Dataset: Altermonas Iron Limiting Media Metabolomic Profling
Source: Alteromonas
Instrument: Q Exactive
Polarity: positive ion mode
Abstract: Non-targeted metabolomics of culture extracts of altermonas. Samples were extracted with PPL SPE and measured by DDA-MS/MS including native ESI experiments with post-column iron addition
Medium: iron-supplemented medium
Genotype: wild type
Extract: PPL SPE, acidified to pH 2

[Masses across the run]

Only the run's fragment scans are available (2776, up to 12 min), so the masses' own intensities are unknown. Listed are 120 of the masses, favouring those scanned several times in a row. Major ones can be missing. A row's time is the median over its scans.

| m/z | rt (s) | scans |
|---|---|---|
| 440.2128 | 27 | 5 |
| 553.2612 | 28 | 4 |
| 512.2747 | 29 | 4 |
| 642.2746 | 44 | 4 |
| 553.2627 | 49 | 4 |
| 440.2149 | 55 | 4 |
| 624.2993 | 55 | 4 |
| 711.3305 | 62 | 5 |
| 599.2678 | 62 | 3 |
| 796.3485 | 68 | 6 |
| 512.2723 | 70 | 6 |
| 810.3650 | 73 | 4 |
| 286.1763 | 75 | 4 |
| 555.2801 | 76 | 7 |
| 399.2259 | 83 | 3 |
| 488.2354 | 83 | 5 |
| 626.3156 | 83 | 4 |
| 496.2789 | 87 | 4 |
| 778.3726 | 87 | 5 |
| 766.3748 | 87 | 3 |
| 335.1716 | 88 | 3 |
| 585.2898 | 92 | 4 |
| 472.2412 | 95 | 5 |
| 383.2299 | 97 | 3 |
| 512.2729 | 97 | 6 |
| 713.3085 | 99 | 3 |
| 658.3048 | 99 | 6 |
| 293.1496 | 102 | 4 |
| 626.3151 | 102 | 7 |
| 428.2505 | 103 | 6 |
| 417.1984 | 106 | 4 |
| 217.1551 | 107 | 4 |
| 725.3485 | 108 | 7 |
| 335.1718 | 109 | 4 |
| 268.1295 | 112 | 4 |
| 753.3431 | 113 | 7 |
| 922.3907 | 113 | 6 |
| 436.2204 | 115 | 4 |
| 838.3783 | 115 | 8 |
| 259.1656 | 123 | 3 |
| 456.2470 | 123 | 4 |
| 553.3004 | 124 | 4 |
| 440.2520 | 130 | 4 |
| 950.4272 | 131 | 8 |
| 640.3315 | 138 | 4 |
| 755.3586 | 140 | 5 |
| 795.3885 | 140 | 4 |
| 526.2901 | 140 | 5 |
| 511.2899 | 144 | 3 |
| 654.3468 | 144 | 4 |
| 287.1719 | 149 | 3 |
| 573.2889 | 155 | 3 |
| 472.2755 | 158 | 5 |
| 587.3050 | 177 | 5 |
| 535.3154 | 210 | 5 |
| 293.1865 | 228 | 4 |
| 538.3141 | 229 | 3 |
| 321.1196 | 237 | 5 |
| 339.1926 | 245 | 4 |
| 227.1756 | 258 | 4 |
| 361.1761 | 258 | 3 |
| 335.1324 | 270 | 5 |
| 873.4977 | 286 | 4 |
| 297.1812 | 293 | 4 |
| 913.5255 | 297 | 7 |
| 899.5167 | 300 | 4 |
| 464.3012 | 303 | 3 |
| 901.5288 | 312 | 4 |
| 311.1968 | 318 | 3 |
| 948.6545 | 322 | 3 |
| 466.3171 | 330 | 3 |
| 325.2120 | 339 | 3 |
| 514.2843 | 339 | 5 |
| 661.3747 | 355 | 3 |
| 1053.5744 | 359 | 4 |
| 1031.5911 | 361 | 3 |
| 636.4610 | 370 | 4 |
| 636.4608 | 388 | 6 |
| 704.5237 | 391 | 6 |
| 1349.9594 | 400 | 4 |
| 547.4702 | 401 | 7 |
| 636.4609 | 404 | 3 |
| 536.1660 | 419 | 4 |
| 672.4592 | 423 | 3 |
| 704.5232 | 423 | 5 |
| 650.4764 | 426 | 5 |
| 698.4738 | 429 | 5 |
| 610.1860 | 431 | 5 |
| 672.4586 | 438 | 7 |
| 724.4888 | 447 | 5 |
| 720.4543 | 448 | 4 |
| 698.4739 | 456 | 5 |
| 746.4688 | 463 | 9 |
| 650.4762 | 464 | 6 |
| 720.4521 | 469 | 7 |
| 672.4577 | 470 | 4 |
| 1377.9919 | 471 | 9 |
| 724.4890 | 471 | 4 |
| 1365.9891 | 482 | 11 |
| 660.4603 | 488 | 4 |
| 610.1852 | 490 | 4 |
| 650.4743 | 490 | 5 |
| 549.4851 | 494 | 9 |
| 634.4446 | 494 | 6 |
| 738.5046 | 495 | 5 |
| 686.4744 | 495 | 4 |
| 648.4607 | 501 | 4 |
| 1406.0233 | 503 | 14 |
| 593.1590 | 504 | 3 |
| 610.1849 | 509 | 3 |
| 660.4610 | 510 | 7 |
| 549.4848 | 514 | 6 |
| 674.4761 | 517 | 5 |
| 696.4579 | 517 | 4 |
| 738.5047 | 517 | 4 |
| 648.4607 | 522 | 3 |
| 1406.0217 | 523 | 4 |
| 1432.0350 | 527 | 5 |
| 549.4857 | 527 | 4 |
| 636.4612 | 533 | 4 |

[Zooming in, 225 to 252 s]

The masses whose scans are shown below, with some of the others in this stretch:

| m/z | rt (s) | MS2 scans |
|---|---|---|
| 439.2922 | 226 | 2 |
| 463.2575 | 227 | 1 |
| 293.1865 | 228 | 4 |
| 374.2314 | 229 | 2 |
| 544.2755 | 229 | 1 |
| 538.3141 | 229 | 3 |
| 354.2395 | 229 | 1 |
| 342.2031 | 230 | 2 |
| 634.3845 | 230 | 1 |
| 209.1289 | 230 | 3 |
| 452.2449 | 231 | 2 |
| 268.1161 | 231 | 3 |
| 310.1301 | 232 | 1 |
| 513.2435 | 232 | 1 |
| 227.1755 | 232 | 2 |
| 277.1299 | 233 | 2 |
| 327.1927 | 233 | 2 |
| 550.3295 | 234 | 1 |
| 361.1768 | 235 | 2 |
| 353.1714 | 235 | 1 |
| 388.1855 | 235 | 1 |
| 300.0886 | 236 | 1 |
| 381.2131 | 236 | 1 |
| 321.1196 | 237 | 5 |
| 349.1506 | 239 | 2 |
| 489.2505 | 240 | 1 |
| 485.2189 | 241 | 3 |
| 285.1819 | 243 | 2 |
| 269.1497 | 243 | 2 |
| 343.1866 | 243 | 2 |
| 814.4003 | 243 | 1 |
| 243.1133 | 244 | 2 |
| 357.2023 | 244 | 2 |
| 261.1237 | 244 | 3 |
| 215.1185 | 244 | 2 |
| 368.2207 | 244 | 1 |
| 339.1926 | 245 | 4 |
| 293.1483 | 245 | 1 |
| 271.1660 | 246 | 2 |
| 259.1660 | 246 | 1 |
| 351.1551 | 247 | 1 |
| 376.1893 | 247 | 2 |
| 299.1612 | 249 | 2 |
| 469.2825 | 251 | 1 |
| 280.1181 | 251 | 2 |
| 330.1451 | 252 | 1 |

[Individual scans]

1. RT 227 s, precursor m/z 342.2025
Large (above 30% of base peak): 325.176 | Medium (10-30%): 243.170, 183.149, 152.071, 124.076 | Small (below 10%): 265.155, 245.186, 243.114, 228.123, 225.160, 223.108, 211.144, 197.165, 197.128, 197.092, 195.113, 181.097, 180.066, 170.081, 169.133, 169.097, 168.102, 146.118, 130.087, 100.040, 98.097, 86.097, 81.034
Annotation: The ion is C16H28N3O5+. (p = 0.96).
Peaks: 86.097 C5H12N+ | 98.097 C6H12N+ | 124.076 C7H10NO+ | 152.071 C8H10NO2+ | 180.066 C9H10NO3+ | 183.149 C10H19N2O+ | 197.092 C9H13N2O3+ | 197.165 C11H21N2O+ | 211.144 C11H19N2O2+ | 243.114 C14H15N2O2+ | 243.170 C12H23N2O3+ (C4H5NO2 lost) | 265.155 C14H21N2O3+ (C2H7NO2 lost) | 325.176 C16H25N2O5+ (NH3 lost)

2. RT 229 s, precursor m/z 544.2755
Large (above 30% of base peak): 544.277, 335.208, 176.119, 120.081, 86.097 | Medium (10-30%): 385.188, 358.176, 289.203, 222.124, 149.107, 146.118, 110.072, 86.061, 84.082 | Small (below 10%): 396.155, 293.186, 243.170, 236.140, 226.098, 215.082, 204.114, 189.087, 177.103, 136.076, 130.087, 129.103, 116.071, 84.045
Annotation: By mass alone: 149.107 C9H13N2+, 146.118 C7H16NO2+, 136.076 C8H10NO+, 130.087 C6H12NO2+, 129.103 C6H13N2O+, 120.081 C8H10N+, 116.071 C5H10NO2+, 86.097 C5H12N+, 86.061 C4H8NO+, 84.082 C5H10N+.

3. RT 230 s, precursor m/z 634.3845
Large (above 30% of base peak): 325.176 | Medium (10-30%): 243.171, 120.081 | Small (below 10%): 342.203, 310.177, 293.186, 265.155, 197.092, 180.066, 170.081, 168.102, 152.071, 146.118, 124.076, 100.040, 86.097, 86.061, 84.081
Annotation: By mass alone: 152.071 C8H10NO2+, 146.118 C7H16NO2+, 124.076 C7H10NO+, 120.081 C8H10N+.

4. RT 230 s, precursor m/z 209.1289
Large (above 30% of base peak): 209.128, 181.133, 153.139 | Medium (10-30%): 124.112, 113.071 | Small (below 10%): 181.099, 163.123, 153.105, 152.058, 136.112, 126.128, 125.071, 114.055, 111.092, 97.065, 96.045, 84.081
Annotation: The ion is C11H17N2O2+. (p = 0.94).
Peaks: 113.071 C5H9N2O+ (C6H8O lost) | 114.055 C5H8NO2+ (C6H9N lost) | 124.112 C8H14N+ (C3H3NO2 lost) | 125.071 C6H9N2O+ (C5H8O lost) | 126.128 C8H16N+ (C3HNO2 lost) | 153.139 C9H17N2+ (C2O2 lost) | 163.123 C10H15N2+ (CH2O2 lost) | 181.133 C10H17N2O+ (CO lost) | 209.128 C11H17N2O2+ (precursor)

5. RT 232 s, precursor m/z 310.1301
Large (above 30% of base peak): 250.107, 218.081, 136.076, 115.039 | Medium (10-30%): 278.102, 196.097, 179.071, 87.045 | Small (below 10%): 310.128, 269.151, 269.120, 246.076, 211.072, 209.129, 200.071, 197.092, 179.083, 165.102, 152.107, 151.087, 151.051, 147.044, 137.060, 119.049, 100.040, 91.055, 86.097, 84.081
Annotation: Tentatively COC(=O)CCC(=O)NC(Cc1ccc(O)cc1)C(=O)OC or a related isomer (C15H19NO6, [M+H]+). (p = 0.51).
Candidates for C15H19NO6 [M+H]+, with the chance of each: COC(=O)CCC(=O)NC(Cc1ccc(O)cc1)C(=O)OC 0.27 | other 0.73
Peaks: 86.097 C5H12N+ | 87.045 C4H7O2+ | 100.040 C4H6NO2+ | 115.039 C5H7O3+ | 119.049 C8H7O+ | 136.076 C8H10NO+ | 137.060 C8H9O2+ | 179.071 C10H11O3+ | 196.097 C10H14NO3+ | 200.071 C12H10NO2+ | 218.081 C12H12NO3+ (C3H8O3 lost) | 246.076 C13H12NO4+ | 250.107 C13H16NO4+ (C2H4O2 lost) | 278.102 C14H16NO5+ (CH4O lost) | 310.128 C15H20NO6+ (precursor)

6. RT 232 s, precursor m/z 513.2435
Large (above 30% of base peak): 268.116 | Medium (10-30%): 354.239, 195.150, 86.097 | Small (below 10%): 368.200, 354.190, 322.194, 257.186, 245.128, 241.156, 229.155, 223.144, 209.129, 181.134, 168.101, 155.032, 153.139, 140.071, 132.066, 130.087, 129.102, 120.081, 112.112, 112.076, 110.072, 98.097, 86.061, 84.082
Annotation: Tentative formulas, best first: C24H37N2O10+, score 0.08. By mass alone: 120.081 C8H10N+, 86.097 C5H12N+, 84.082 C5H10N+.

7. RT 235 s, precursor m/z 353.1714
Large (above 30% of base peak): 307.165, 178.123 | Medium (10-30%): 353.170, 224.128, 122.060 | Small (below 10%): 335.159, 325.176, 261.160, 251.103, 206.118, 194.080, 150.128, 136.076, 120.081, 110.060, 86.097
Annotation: C17H25N2O6+; most likely C17H24N2O6 as [M+H]+. No structure assigned. (p = 0.71).
Peaks: 110.060 C6H8NO+ | 122.060 C7H8NO+ | 136.076 C8H10NO+ | 178.123 C11H16NO+ | 224.128 C12H18NO3+ | 251.103 C12H15N2O4+ | 261.160 C15H21N2O2+ (C2H4O4 lost) | 307.165 C16H23N2O4+ (CH2O2 lost) | 353.170 C17H25N2O6+ (precursor)

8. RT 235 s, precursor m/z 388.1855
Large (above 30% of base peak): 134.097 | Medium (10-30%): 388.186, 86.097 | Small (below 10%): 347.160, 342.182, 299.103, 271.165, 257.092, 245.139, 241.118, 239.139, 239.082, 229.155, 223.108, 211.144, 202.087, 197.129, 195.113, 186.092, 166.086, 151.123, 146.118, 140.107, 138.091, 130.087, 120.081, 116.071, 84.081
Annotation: C20H26N3O5+; most likely C20H25N3O5 as [M+H]+. No structure assigned. (p = 0.77).
Peaks: 84.081 C5H10N+ | 86.097 C5H12N+ | 134.097 C9H12N+ | 195.113 C10H15N2O2+ | 197.129 C10H17N2O2+ | 223.108 C11H15N2O3+ | 241.118 C11H17N2O4+ | 257.092 C14H13N2O3+ | 388.186 C20H26N3O5+ (precursor)

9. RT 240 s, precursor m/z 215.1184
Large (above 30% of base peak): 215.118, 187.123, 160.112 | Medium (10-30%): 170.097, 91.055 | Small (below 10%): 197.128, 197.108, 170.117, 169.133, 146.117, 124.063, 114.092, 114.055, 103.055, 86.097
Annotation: The ion is C13H15N2O+. (p = 0.97).
Peaks: 91.055 C7H7+ | 160.112 C11H14N+ (C2HNO lost) | 170.097 C12H12N+ (CH3NO lost) | 187.123 C12H15N2+ (CO lost) | 197.108 C13H13N2+ (H2O lost) | 215.118 C13H15N2O+ (precursor)

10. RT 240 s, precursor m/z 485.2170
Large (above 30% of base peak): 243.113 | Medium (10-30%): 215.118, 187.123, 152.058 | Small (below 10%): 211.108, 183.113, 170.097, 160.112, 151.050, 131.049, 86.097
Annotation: The ion is C28H29N4O4+. (p = 0.92).
Peaks: 151.050 C7H7N2O2+ | 152.058 C7H8N2O2+• | 187.123 C12H15N2+ | 215.118 C13H15N2O+ | 243.113 C14H15N2O2+

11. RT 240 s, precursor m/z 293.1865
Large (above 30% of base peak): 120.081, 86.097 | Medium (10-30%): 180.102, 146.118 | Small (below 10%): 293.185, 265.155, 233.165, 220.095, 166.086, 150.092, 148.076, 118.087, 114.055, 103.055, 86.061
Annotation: The ion is C16H25N2O3+. (p = 1.00).
Peaks: 86.097 C5H12N+ | 120.081 C8H10N+ | 146.118 C7H16NO2+ | 150.092 C9H12NO+ | 180.102 C10H14NO2+ | 293.185 C16H25N2O3+ (precursor)

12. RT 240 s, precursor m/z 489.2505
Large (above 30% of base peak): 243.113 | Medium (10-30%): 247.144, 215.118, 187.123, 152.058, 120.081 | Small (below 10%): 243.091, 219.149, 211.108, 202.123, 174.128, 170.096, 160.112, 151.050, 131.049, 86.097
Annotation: Ion formula probably C28H33N4O4+. A better scan would help confirm this. (p = 0.78).
Peaks: 120.081 C8H10N+ | 151.050 C7H7N2O2+ | 152.058 C7H8N2O2+• | 187.123 C12H15N2+ | 215.118 C13H15N2O+ | 219.149 C13H19N2O+ | 243.113 C14H15N2O2+ | 247.144 C14H19N2O2+

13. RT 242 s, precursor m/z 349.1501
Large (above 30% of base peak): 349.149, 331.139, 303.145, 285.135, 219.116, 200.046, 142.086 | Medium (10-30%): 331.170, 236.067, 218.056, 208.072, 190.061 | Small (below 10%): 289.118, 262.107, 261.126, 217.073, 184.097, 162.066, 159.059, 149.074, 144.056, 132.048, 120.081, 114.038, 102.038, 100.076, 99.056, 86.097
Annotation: Ion formula probably C16H21N4O5+. (p = 0.51).
Peaks: 86.097 C5H12N+ | 142.086 C7H12NO2+ | 190.061 C9H8N3O2+ | 200.046 C10H6N3O2+ | 208.072 C9H10N3O3+ | 218.056 C10H8N3O3+ | 236.067 C10H10N3O4+ | 285.135 C15H17N4O2+ (CH2O2 + H2O lost) | 303.145 C15H19N4O3+ (CH2O2 lost) | 331.139 C16H19N4O4+ (H2O lost) | 349.149 C16H21N4O5+ (precursor)

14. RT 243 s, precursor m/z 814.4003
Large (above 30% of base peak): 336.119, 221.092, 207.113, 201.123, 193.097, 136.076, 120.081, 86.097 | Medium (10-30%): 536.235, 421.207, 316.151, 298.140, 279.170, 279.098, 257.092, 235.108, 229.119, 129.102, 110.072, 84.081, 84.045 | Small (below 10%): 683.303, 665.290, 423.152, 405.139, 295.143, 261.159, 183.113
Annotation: C39H56N7O12+; most likely C39H55N7O12 as [M+H]+. No structure assigned. (p = 0.92).
Peaks: 84.045 C4H6NO+ | 84.081 C5H10N+ | 86.097 C5H12N+ | 110.072 C5H8N3+ | 120.081 C8H10N+ | 129.102 C6H13N2O+ | 136.076 C8H10NO+ | 183.113 C9H15N2O2+ | 193.097 C10H13N2O2+ | 201.123 C9H17N2O3+ | 207.113 C11H15N2O2+ | 221.092 C11H13N2O3+ | 235.108 C12H15N2O3+ | 257.092 C14H13N2O3+ | 279.170 C15H23N2O3+ | 298.140 C13H20N3O5+ | 536.235 C24H34N5O9+ | 683.303 C33H43N6O10+

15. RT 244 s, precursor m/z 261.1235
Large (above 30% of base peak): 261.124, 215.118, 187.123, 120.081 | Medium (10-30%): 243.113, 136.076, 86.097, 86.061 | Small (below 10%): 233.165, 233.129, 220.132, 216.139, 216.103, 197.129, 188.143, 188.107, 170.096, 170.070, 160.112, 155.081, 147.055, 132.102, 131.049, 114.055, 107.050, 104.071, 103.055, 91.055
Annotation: Likely cyclo(-L-Phe-D-6-Hyp), O=C1C(Cc2ccccc2)N=C(O)C2(O)CCCN12 or a close isomer (C14H16N2O3, [M+H]+). (p = 0.72).
Peaks: 86.061 C4H8NO+ | 86.097 C5H12N+ | 114.055 C5H8NO2+ | 120.081 C8H10N+ | 136.076 C8H10NO+ | 147.055 C8H7N2O+ | 160.112 C11H14N+ | 170.096 C12H12N+ (C2H5NO3 lost) | 187.123 C12H15N2+ (C2H2O3 lost) | 188.107 C12H14NO+ (C2H3NO2 lost) | 215.118 C13H15N2O+ (CH2O2 lost) | 233.129 C13H17N2O2+ (CO lost) | 243.113 C14H15N2O2+ (H2O lost) | 261.124 C14H17N2O3+ (precursor)

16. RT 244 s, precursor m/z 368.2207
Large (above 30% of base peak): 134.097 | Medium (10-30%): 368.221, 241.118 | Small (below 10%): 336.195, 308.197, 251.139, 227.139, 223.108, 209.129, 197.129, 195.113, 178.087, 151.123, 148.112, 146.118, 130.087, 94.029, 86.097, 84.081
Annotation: By mass alone: 134.097 C9H12N+, 84.081 C5H10N+.

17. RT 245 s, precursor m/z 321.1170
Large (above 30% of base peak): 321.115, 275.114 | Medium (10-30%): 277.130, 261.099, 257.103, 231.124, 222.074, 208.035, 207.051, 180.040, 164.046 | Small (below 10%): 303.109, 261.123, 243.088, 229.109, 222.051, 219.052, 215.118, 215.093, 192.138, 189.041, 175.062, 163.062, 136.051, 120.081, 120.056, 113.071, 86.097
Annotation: Tentative formulas, best first: C13H21O9+, score 0.50.

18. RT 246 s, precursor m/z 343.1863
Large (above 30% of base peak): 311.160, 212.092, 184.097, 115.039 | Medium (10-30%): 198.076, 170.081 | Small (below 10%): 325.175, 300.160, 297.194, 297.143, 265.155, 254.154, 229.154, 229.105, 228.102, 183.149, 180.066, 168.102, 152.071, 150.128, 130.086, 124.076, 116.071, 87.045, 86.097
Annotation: C16H27N2O6+; most likely C16H26N2O6 as [M+H]+. No structure assigned. (p = 0.99). Likely class: Carboxylic acids and derivatives.
Peaks: 86.097 C5H12N+ | 115.039 C5H7O3+ | 124.076 C7H10NO+ | 152.071 C8H10NO2+ | 170.081 C8H12NO3+ | 184.097 C9H14NO3+ | 198.076 C9H12NO4+ | 212.092 C10H14NO4+ | 311.160 C15H23N2O5+ (CH4O lost)

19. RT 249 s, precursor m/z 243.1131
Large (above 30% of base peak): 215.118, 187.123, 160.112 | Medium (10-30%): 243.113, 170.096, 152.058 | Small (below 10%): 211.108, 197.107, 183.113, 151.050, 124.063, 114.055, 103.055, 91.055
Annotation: The ion is C14H15N2O2+. (p = 0.99).
Peaks: 91.055 C7H7+ | 152.058 C7H8N2O2+• | 160.112 C11H14N+ (C3HNO2 lost) | 170.096 C12H12N+ (C2H3NO2 lost) | 187.123 C12H15N2+ (C2O2 lost) | 197.107 C13H13N2+ (CH2O2 lost) | 215.118 C13H15N2O+ (CO lost) | 243.113 C14H15N2O2+ (precursor)

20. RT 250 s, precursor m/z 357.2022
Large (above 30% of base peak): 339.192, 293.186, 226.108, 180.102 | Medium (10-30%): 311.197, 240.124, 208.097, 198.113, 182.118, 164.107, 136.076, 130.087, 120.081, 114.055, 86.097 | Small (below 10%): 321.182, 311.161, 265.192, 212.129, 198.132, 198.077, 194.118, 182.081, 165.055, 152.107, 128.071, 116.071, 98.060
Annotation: C17H29N2O6+; most likely C17H28N2O6 as [M+H]+. No structure assigned. (p = 0.84). Likely class: Carboxylic acids and derivatives. A better scan would help confirm this.
Peaks: 86.097 C5H12N+ | 98.060 C5H8NO+ | 114.055 C5H8NO2+ | 116.071 C5H10NO2+ | 120.081 C8H10N+ | 128.071 C6H10NO2+ | 130.087 C6H12NO2+ | 136.076 C8H10NO+ | 152.107 C9H14NO+ | 164.107 C10H14NO+ | 165.055 C9H9O3+ | 180.102 C10H14NO2+ | 182.081 C9H12NO3+ | 182.118 C10H16NO2+ | 194.118 C11H16NO2+ | 198.077 C9H12NO4+ | 198.113 C10H16NO3+ | 208.097 C11H14NO3+ | 212.129 C11H18NO3+ | 226.108 C11H16NO4+ | 240.124 C12H18NO4+ | 265.192 C15H25N2O2+ (C2H4O4 lost) | 293.186 C16H25N2O3+ (CH2O2 + H2O lost) | 311.161 C15H23N2O5+ (C2H6O lost) | 311.197 C16H27N2O4+ (CH2O2 lost) | 321.182 C17H25N2O4+ (2 H2O lost) | 339.192 C17H27N2O5+ (H2O lost)

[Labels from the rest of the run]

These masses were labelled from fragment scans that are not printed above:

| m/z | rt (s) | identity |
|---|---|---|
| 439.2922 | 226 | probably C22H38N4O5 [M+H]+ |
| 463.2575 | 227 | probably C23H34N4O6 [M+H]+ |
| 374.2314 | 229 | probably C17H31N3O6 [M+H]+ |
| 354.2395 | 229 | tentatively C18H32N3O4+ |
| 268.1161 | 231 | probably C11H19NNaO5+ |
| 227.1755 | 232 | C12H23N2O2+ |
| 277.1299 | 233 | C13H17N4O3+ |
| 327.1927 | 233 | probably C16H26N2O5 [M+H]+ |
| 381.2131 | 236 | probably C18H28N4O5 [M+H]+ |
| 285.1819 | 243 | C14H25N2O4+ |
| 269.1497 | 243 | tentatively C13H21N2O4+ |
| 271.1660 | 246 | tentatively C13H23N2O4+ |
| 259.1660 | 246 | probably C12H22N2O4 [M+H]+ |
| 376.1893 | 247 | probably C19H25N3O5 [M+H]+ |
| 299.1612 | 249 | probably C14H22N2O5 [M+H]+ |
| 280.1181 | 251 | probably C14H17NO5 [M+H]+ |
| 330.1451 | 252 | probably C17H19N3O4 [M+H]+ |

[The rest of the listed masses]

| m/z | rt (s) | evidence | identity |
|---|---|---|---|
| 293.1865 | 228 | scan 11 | C16H25N2O3+ |
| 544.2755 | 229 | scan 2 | not assigned |
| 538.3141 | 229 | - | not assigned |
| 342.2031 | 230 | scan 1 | C16H28N3O5+ |
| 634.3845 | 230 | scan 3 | not assigned |
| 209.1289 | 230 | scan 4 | C11H17N2O2+ |
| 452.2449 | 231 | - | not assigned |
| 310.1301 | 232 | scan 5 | tentatively COC(=O)CCC(=O)NC(Cc1ccc(O)cc1)C(=O)OC or an isomer, C15H19NO6 [M+H]+ |
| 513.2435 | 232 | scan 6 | not assigned |
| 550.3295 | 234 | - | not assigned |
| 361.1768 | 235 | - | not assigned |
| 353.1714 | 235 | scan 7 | probably C17H24N2O6 [M+H]+ |
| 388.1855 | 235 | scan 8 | probably C20H25N3O5 [M+H]+ |
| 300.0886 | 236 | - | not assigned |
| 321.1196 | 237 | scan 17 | not assigned |
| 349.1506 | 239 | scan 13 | tentatively C16H21N4O5+ |
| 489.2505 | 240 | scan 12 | tentatively C28H33N4O4+ |
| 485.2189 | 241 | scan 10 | C28H29N4O4+ |
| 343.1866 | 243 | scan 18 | probably C16H26N2O6 [M+H]+ |
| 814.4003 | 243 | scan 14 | probably C39H55N7O12 [M+H]+ |
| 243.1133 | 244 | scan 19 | C14H15N2O2+ |
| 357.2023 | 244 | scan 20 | probably C17H28N2O6 [M+H]+ |
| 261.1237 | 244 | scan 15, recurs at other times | likely cyclo(-L-Phe-D-6-Hyp) or an isomer, C14H16N2O3 [M+H]+ (perhaps background, or a peak's tail) |
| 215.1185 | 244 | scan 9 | C13H15N2O+ |
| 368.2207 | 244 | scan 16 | not assigned |
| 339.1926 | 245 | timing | probably [M+H-H2O]+ of the molecule that gives 357.2023 (C17H28N2O6) |
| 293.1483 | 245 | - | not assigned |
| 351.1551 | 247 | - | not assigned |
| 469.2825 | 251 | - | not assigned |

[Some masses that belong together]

- At 244 s, 2 masses probably come from one molecule, C17H28N2O6: 357.2023 [M+H]+ and 339.1926 [M+H-H2O]+.